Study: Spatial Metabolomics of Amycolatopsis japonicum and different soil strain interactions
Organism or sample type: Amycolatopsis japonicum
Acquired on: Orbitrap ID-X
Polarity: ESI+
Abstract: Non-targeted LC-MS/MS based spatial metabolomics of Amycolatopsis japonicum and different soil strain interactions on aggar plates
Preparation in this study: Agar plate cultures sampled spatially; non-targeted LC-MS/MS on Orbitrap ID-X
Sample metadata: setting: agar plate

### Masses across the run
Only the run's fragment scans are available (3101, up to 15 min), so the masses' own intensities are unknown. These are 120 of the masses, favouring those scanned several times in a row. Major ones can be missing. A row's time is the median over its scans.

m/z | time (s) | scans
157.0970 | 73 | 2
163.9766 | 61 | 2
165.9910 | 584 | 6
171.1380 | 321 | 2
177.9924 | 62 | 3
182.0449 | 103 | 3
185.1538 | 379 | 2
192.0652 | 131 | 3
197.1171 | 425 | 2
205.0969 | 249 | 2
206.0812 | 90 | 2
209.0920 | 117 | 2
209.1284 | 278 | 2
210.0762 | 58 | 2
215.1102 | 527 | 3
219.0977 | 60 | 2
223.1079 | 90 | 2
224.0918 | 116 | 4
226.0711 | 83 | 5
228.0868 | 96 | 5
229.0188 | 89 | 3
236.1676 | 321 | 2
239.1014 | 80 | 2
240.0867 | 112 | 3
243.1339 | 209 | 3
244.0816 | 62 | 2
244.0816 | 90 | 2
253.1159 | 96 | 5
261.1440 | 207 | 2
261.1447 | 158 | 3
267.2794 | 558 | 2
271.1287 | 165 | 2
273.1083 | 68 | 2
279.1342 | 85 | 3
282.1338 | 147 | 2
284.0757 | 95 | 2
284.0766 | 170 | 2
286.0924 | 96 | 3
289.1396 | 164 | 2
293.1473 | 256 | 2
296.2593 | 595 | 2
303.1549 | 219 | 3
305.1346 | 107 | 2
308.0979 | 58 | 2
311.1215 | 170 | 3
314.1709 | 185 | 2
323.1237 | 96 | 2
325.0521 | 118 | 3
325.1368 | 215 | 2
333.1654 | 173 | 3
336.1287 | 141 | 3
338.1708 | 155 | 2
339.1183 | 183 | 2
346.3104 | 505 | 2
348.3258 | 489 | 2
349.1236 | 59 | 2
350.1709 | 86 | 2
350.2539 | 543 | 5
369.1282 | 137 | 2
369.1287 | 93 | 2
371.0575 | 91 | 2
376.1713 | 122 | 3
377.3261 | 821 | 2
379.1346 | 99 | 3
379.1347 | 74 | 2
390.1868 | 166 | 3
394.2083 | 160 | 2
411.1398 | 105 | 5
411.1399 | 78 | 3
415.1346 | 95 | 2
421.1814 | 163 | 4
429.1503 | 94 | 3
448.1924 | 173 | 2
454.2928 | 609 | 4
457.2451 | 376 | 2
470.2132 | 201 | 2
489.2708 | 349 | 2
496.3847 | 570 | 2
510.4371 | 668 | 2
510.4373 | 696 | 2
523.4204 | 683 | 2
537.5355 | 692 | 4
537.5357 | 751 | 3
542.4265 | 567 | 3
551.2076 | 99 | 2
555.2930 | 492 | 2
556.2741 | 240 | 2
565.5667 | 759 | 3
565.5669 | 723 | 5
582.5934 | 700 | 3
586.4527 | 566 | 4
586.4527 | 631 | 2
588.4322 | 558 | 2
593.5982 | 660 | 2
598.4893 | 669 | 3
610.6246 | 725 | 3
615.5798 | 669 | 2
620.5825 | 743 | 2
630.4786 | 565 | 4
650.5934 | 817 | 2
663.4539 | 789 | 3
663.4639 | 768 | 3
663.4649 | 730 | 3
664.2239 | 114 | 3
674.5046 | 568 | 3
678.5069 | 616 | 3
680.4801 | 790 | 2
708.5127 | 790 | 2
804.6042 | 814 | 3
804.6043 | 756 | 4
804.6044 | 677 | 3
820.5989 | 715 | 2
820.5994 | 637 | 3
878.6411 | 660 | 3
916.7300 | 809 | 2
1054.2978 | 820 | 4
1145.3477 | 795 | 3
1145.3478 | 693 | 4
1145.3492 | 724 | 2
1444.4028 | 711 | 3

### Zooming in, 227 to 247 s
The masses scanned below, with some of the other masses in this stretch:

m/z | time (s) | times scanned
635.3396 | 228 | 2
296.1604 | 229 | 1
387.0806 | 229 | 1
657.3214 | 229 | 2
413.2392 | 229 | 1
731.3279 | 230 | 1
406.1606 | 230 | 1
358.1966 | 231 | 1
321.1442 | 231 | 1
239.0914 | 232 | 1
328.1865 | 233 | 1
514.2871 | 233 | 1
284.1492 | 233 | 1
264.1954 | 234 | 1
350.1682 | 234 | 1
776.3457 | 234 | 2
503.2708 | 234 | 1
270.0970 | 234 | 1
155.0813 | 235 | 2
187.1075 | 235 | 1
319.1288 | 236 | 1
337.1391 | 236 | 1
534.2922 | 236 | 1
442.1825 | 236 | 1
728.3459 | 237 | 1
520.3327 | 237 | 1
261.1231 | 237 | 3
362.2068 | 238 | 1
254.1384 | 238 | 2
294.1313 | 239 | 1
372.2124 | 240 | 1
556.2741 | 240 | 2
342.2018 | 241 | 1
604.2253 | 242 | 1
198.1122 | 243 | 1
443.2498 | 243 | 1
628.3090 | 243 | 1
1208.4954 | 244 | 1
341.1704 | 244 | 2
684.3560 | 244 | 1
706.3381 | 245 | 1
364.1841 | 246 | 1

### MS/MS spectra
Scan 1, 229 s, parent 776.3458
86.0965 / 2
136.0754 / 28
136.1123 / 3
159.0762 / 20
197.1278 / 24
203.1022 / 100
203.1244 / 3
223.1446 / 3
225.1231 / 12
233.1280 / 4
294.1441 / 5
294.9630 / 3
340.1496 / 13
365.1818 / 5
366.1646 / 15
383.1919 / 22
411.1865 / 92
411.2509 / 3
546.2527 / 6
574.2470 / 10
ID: Likely formula C35H49N7O13 ([M+H]+, ion C35H50N7O13+). Estimated probability 0.97. Class: Polypeptides.
Assigned peaks: 136.0754 = C8H10NO+; 159.0762 = C6H11N2O3+; 197.1278 = C10H17N2O2+; 203.1022 = C8H15N2O4+; 225.1231 = C11H17N2O3+; 294.1441 = C14H20N3O4+; 340.1496 = C15H22N3O6+; 365.1818 = C17H25N4O5+; 366.1646 = C17H24N3O6+

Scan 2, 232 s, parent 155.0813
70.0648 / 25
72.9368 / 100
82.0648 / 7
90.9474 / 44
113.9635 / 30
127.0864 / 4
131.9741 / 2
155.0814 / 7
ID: Tentative composition C7H11N2O2+. Some main peaks are unassigned, so the spectrum may be mixed.

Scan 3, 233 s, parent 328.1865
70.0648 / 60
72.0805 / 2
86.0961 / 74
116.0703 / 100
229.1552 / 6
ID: Likely formula C15H25N3O5 ([M+H]+, ion C15H26N3O5+). Estimated probability 1.00.
Assigned peaks: 70.0648 = C4H8N+; 86.0961 = C5H12N+; 116.0703 = C5H10NO2+; 229.1552 = C11H21N2O3+ (loss of C4H5NO2)

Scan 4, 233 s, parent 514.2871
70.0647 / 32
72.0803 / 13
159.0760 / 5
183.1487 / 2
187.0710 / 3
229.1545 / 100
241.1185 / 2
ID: Ion formula C23H40N5O8+; adduct and structure open. Estimated probability 0.99.
Assigned peaks: 70.0647 = C4H8N+; 72.0803 = C4H10N+; 159.0760 = C6H11N2O3+; 229.1545 = C11H21N2O3+

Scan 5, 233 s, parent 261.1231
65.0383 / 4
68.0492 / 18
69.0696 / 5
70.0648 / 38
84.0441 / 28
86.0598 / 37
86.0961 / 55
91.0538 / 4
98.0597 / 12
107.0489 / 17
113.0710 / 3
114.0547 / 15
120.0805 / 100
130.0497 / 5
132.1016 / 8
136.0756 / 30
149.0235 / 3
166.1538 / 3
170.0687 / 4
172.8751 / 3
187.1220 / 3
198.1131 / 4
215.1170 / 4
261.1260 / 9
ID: Ion formula C14H17N2O3+; adduct and structure open. Estimated probability 1.00. Class: Carboxylic acids and derivatives.
Assigned peaks: 65.0383 = C5H5+; 68.0492 = C4H6N+; 69.0696 = C5H9+; 70.0648 = C4H8N+; 84.0441 = C4H6NO+; 86.0598 = C4H8NO+; 86.0961 = C5H12N+; 91.0538 = C7H7+; 98.0597 = C5H8NO+; 107.0489 = C7H7O+; 114.0547 = C5H8NO2+; 120.0805 = C8H10N+; 130.0497 = C5H8NO3+; 136.0756 = C8H10NO+; 215.1170 = C13H15N2O+ (loss of CH2O2); 261.1260 = C14H17N2O3+ precursor

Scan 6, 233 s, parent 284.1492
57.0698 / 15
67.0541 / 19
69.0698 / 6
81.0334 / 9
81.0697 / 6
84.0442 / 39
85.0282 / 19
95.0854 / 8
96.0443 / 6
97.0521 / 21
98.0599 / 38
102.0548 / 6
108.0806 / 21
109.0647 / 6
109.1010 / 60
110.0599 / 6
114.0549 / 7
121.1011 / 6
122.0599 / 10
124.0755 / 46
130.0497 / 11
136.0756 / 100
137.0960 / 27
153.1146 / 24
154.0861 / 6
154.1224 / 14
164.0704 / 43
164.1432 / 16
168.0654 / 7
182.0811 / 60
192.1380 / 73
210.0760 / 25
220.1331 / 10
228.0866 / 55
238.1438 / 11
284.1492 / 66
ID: Ion formula C14H22NO5+; adduct and structure open. Estimated probability 0.99. Class: Carboxylic acids and derivatives.
Assigned peaks: 57.0698 = C4H9+; 67.0541 = C5H7+; 69.0698 = C5H9+; 81.0334 = C5H5O+; 81.0697 = C6H9+; 84.0442 = C4H6NO+; 85.0282 = C4H5O2+; 95.0854 = C7H11+; 96.0443 = C5H6NO+; 98.0599 = C5H8NO+; 102.0548 = C4H8NO2+; 108.0806 = C7H10N+; 109.0647 = C7H9O+; 109.1010 = C8H13+; 110.0599 = C6H8NO+; 114.0549 = C5H8NO2+; 121.1011 = C9H13+; 122.0599 = C7H8NO+; 124.0755 = C7H10NO+; 130.0497 = C5H8NO3+; 136.0756 = C8H10NO+; 137.0960 = C9H13O+; 154.0861 = C8H12NO2+; 154.1224 = C9H16NO+; 164.0704 = C9H10NO2+; 164.1432 = C11H18N+; 168.0654 = C8H10NO3+; 182.0811 = C9H12NO3+; 192.1380 = C12H18NO+ (loss of C2H4O4); 210.0760 = C10H12NO4+ (loss of C4H10O); 220.1331 = C13H18NO2+ (loss of CH2O2 + H2O); 228.0866 = C10H14NO5+ (loss of C4H8); 238.1438 = C13H20NO3+ (loss of CH2O2); 284.1492 = C14H22NO5+ precursor

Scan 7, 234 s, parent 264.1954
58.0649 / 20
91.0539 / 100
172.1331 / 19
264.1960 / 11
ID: Likely formula C16H26NO2 ([M]+, ion C16H26NO2+). Estimated probability 0.91.
Assigned peaks: 58.0649 = C3H8N+; 91.0539 = C7H7+; 172.1331 = C9H18NO2+ (loss of C7H8); 264.1960 = C16H26NO2+ precursor
Chance of each structure for C16H26NO2 [M]+: C[N+](C)(CCCCCCC(=O)O)Cc1ccccc1 (in silico) (0.18); none of these (0.82)

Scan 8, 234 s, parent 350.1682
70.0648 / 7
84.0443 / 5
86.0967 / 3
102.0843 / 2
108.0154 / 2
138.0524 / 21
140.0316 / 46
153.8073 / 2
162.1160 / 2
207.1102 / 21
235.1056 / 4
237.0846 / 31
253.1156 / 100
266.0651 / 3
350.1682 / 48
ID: Comes out with scan 3, and the two masses fit one molecule, C15H25N3O5, as [M+H]+ there and [M+Na]+ here. So this ion is probably C15H25N3NaO5+.
Assigned peaks: 70.0648 = C4H8N+; 84.0443 = C4H6NO+; 138.0524 = C5H9NNaO2+; 140.0316 = C4H7NNaO3+; 207.1102 = C9H16N2NaO2+; 237.0846 = C9H14N2NaO4+; 253.1156 = C10H18N2NaO4+ (loss of C5H7NO); 350.1682 = C15H25N3NaO5+ precursor

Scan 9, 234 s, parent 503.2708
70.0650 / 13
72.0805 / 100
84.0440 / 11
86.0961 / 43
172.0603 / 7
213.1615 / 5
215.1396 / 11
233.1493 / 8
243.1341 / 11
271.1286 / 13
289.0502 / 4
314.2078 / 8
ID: Likely formula C22H38N4O9 ([M+H]+, ion C22H39N4O9+). Estimated probability 0.98. Class: Carboxylic acids and derivatives.
Assigned peaks: 70.0650 = C4H8N+; 72.0805 = C4H10N+; 84.0440 = C4H6NO+; 86.0961 = C5H12N+; 172.0603 = C7H10NO4+; 215.1396 = C10H19N2O3+; 233.1493 = C10H21N2O4+; 243.1341 = C11H19N2O4+; 271.1286 = C12H19N2O5+; 314.2078 = C15H28N3O4+

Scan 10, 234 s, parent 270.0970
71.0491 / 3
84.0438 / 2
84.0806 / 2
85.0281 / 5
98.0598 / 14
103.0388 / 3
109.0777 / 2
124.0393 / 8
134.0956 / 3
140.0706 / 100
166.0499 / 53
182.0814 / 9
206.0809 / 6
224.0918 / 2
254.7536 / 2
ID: Likely formula C12H15NO6 ([M+H]+, ion C12H16NO6+). Estimated probability 0.95.
Assigned peaks: 85.0281 = C4H5O2+; 98.0598 = C5H8NO+; 124.0393 = C6H6NO2+; 140.0706 = C7H10NO2+; 166.0499 = C8H8NO3+; 182.0814 = C9H12NO3+ (loss of C3H4O3); 206.0809 = C11H12NO3+ (loss of CH2O2 + H2O)

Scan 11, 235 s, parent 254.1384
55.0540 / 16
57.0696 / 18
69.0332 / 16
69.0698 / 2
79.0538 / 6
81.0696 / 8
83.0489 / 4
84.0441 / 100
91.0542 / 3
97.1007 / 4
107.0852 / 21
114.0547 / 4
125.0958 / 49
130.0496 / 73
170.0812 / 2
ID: Ion formula C13H20NO4+; adduct and structure open. Estimated probability 1.00. Class: Carboxylic acids and derivatives.
Assigned peaks: 55.0540 = C4H7+; 57.0696 = C4H9+; 69.0332 = C4H5O+; 79.0538 = C6H7+; 81.0696 = C6H9+; 83.0489 = C5H7O+; 84.0441 = C4H6NO+; 107.0852 = C8H11+; 125.0958 = C8H13O+; 130.0496 = C5H8NO3+

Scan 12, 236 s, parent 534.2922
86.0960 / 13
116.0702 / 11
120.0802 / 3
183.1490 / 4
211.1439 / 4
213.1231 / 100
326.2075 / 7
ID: Likely formula C26H39N5O7 ([M+H]+, ion C26H40N5O7+). Estimated probability 0.92.
Assigned peaks: 86.0960 = C5H12N+; 116.0702 = C5H10NO2+; 183.1490 = C10H19N2O+; 213.1231 = C10H17N2O3+; 326.2075 = C16H28N3O4+

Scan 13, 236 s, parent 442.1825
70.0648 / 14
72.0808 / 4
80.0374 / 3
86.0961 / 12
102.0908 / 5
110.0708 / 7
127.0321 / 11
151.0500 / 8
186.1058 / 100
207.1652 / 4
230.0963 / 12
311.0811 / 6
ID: Ranked ion formulas (unconfirmed): C20H32N3O4S2+ 0.57. The first would be C20H31N3O4S2 as [M+H]+. If C20H32N3O4S2+: assigned product ions: 186.1058 C8H16N3S+, 151.0500 C7H7N2O2+, 127.0321 C5H7N2S+, 110.0708 C5H8N3+, 102.0908 C5H12NO+, 86.0961 C5H12N+, 70.0648 C4H8N+.

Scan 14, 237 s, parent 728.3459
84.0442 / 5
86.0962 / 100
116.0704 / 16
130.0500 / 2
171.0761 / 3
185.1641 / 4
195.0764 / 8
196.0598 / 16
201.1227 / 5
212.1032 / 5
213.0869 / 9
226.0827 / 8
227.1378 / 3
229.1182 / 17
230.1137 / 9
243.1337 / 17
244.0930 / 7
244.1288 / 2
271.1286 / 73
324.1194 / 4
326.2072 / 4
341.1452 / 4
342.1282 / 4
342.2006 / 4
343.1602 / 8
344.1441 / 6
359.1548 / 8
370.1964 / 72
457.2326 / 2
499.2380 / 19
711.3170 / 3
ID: Low-mass fragments fit 116.0704 C5H10NO2+, 86.0962 C5H12N+. Ranked ion formulas (unconfirmed): C30H54N3O17+ 0.23.

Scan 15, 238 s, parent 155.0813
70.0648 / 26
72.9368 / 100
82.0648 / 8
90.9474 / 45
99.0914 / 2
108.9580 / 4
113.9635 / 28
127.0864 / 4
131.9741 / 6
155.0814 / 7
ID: Tentative composition C7H11N2O2+. May be an in-source fragment. Some main peaks are unassigned, so the spectrum may be mixed.

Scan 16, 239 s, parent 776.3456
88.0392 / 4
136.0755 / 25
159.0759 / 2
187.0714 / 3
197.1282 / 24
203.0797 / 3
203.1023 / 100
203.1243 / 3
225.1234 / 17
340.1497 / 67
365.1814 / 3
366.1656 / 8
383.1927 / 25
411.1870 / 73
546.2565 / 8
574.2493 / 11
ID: Likely formula C35H49N7O13 ([M+H]+, ion C35H50N7O13+). Estimated probability 0.94. Class: Polypeptides.
Assigned peaks: 136.0755 = C8H10NO+; 197.1282 = C10H17N2O2+; 203.1023 = C8H15N2O4+; 225.1234 = C11H17N2O3+; 340.1497 = C15H22N3O6+; 383.1927 = C17H27N4O6+; 411.1870 = C18H27N4O7+
Chance of each structure for C35H49N7O13 [M+H]+: CC(C)CC(NC(=O)C1CCC(=O)N1)C(=O)NC(CC(=O)O)C(=O)NC(C)C(=O)NC(Cc1ccc(O)cc1)C(=O)N1CCCC1C(=O)NC(CO)C(=O)O (in silico) (0.10); none of these (0.90)

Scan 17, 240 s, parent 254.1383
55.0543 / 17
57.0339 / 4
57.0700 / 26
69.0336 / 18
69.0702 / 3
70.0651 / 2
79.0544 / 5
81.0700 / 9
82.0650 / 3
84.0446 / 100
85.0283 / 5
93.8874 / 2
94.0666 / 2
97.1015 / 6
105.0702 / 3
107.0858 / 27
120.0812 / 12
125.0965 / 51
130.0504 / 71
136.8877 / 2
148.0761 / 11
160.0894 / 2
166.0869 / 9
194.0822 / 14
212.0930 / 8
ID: Ion formula C13H20NO4+; adduct and structure open. Estimated probability 1.00. Class: Carboxylic acids and derivatives.
Assigned peaks: 55.0543 = C4H7+; 57.0700 = C4H9+; 69.0336 = C4H5O+; 79.0544 = C6H7+; 81.0700 = C6H9+; 84.0446 = C4H6NO+; 85.0283 = C4H5O2+; 97.1015 = C7H13+; 107.0858 = C8H11+; 120.0812 = C8H10N+; 125.0965 = C8H13O+; 130.0504 = C5H8NO3+; 148.0761 = C9H10NO+; 166.0869 = C9H12NO2+ (loss of C4H8O2)

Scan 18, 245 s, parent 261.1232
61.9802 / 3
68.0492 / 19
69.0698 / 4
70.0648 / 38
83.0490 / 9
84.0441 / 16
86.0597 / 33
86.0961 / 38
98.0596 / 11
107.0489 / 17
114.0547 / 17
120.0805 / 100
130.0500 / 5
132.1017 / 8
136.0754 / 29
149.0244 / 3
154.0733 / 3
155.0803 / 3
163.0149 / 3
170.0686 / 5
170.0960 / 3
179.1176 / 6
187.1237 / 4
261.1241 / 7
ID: Likely formula C14H16N2O3 ([M+H]+, ion C14H17N2O3+). Estimated probability 0.86. Class: Carboxylic acids and derivatives.
Assigned peaks: 68.0492 = C4H6N+; 69.0698 = C5H9+; 70.0648 = C4H8N+; 83.0490 = C5H7O+; 84.0441 = C4H6NO+; 86.0597 = C4H8NO+; 86.0961 = C5H12N+; 98.0596 = C5H8NO+; 107.0489 = C7H7O+; 114.0547 = C5H8NO2+; 120.0805 = C8H10N+; 130.0500 = C5H8NO3+; 136.0754 = C8H10NO+; 179.1176 = C10H15N2O+ (loss of C4H2O2); 261.1241 = C14H17N2O3+ precursor
Chance of each structure for C14H16N2O3 [M+H]+: cyclo(Phe-4-Hyp), O=C1C(Cc2ccccc2)N=C(O)C2CC(O)CN12 (0.28); cyclo(tyrosyl-prolyl), O=C1NC(Cc2ccc(O)cc2)C(=O)N2CCCC12 (0.25); cyclo(-L-Phe-D-6-Hyp), O=C1C(Cc2ccccc2)N=C(O)C2(O)CCCN12 (0.12); none of these (0.35)

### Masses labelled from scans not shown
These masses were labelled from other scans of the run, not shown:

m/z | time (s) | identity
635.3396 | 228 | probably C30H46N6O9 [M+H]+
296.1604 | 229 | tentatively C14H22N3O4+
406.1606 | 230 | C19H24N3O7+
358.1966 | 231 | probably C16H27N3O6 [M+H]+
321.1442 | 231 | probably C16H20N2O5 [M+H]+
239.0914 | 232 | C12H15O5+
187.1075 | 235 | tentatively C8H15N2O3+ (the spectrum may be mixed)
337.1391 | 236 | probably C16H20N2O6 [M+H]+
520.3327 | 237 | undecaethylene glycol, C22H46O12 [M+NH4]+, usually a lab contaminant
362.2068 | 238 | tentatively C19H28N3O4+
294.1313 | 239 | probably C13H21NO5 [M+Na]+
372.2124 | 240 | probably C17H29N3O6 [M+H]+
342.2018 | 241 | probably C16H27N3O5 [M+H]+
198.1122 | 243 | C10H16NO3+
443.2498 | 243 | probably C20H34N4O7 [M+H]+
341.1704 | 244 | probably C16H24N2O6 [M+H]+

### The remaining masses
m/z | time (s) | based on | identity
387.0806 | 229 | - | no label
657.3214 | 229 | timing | probably [M+Na]+ of the molecule that gives 635.3396 (C30H46N6O9)
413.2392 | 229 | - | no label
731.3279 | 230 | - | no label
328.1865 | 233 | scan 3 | probably C15H25N3O5 [M+H]+
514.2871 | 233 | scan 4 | C23H40N5O8+
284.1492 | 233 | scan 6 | C14H22NO5+
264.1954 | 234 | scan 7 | probably C16H26NO2 [M]+
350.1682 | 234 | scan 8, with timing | probably [M+Na]+ of the molecule that gives 328.1865 (C15H25N3O5)
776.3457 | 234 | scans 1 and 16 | probably C35H49N7O13 [M+H]+
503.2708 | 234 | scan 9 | probably C22H38N4O9 [M+H]+
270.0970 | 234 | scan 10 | probably C12H15NO6 [M+H]+
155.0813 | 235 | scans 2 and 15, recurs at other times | tentatively C7H11N2O2+ (the spectrum may be mixed) (perhaps background, or a peak's tail)
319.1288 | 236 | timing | probably [M+H-H2O]+ of the molecule that gives 337.1391 (C16H20N2O6)
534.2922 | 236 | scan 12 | probably C26H39N5O7 [M+H]+
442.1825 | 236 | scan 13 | no label
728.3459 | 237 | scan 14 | no label
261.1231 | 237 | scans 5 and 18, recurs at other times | probably C14H16N2O3 [M+H]+ (perhaps background, or a peak's tail)
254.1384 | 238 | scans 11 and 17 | C13H20NO4+
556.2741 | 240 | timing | probably [M+Na]+ of the molecule that gives 534.2922 (C26H39N5O7)
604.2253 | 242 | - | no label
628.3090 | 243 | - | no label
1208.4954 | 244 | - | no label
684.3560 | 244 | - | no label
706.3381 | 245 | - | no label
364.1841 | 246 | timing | probably [M+Na]+ of the molecule that gives 342.2018 (C16H27N3O5)

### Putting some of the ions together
- At 228 s, 2 masses probably come from one molecule, C30H46N6O9: 635.3396 [M+H]+ and 657.3214 [M+Na]+.
- At 233 s, 2 masses probably come from one molecule, C15H25N3O5: 328.1865 [M+H]+ and 350.1682 [M+Na]+.
- At 236 s, 2 masses probably come from one molecule, C16H20N2O6: 337.1391 [M+H]+ and 319.1288 [M+H-H2O]+.
- At 236 s, 2 masses probably come from one molecule, C26H39N5O7: 534.2922 [M+H]+ and 556.2741 [M+Na]+.
- At 241 s, 2 masses probably come from one molecule, C16H27N3O5: 342.2018 [M+H]+ and 364.1841 [M+Na]+.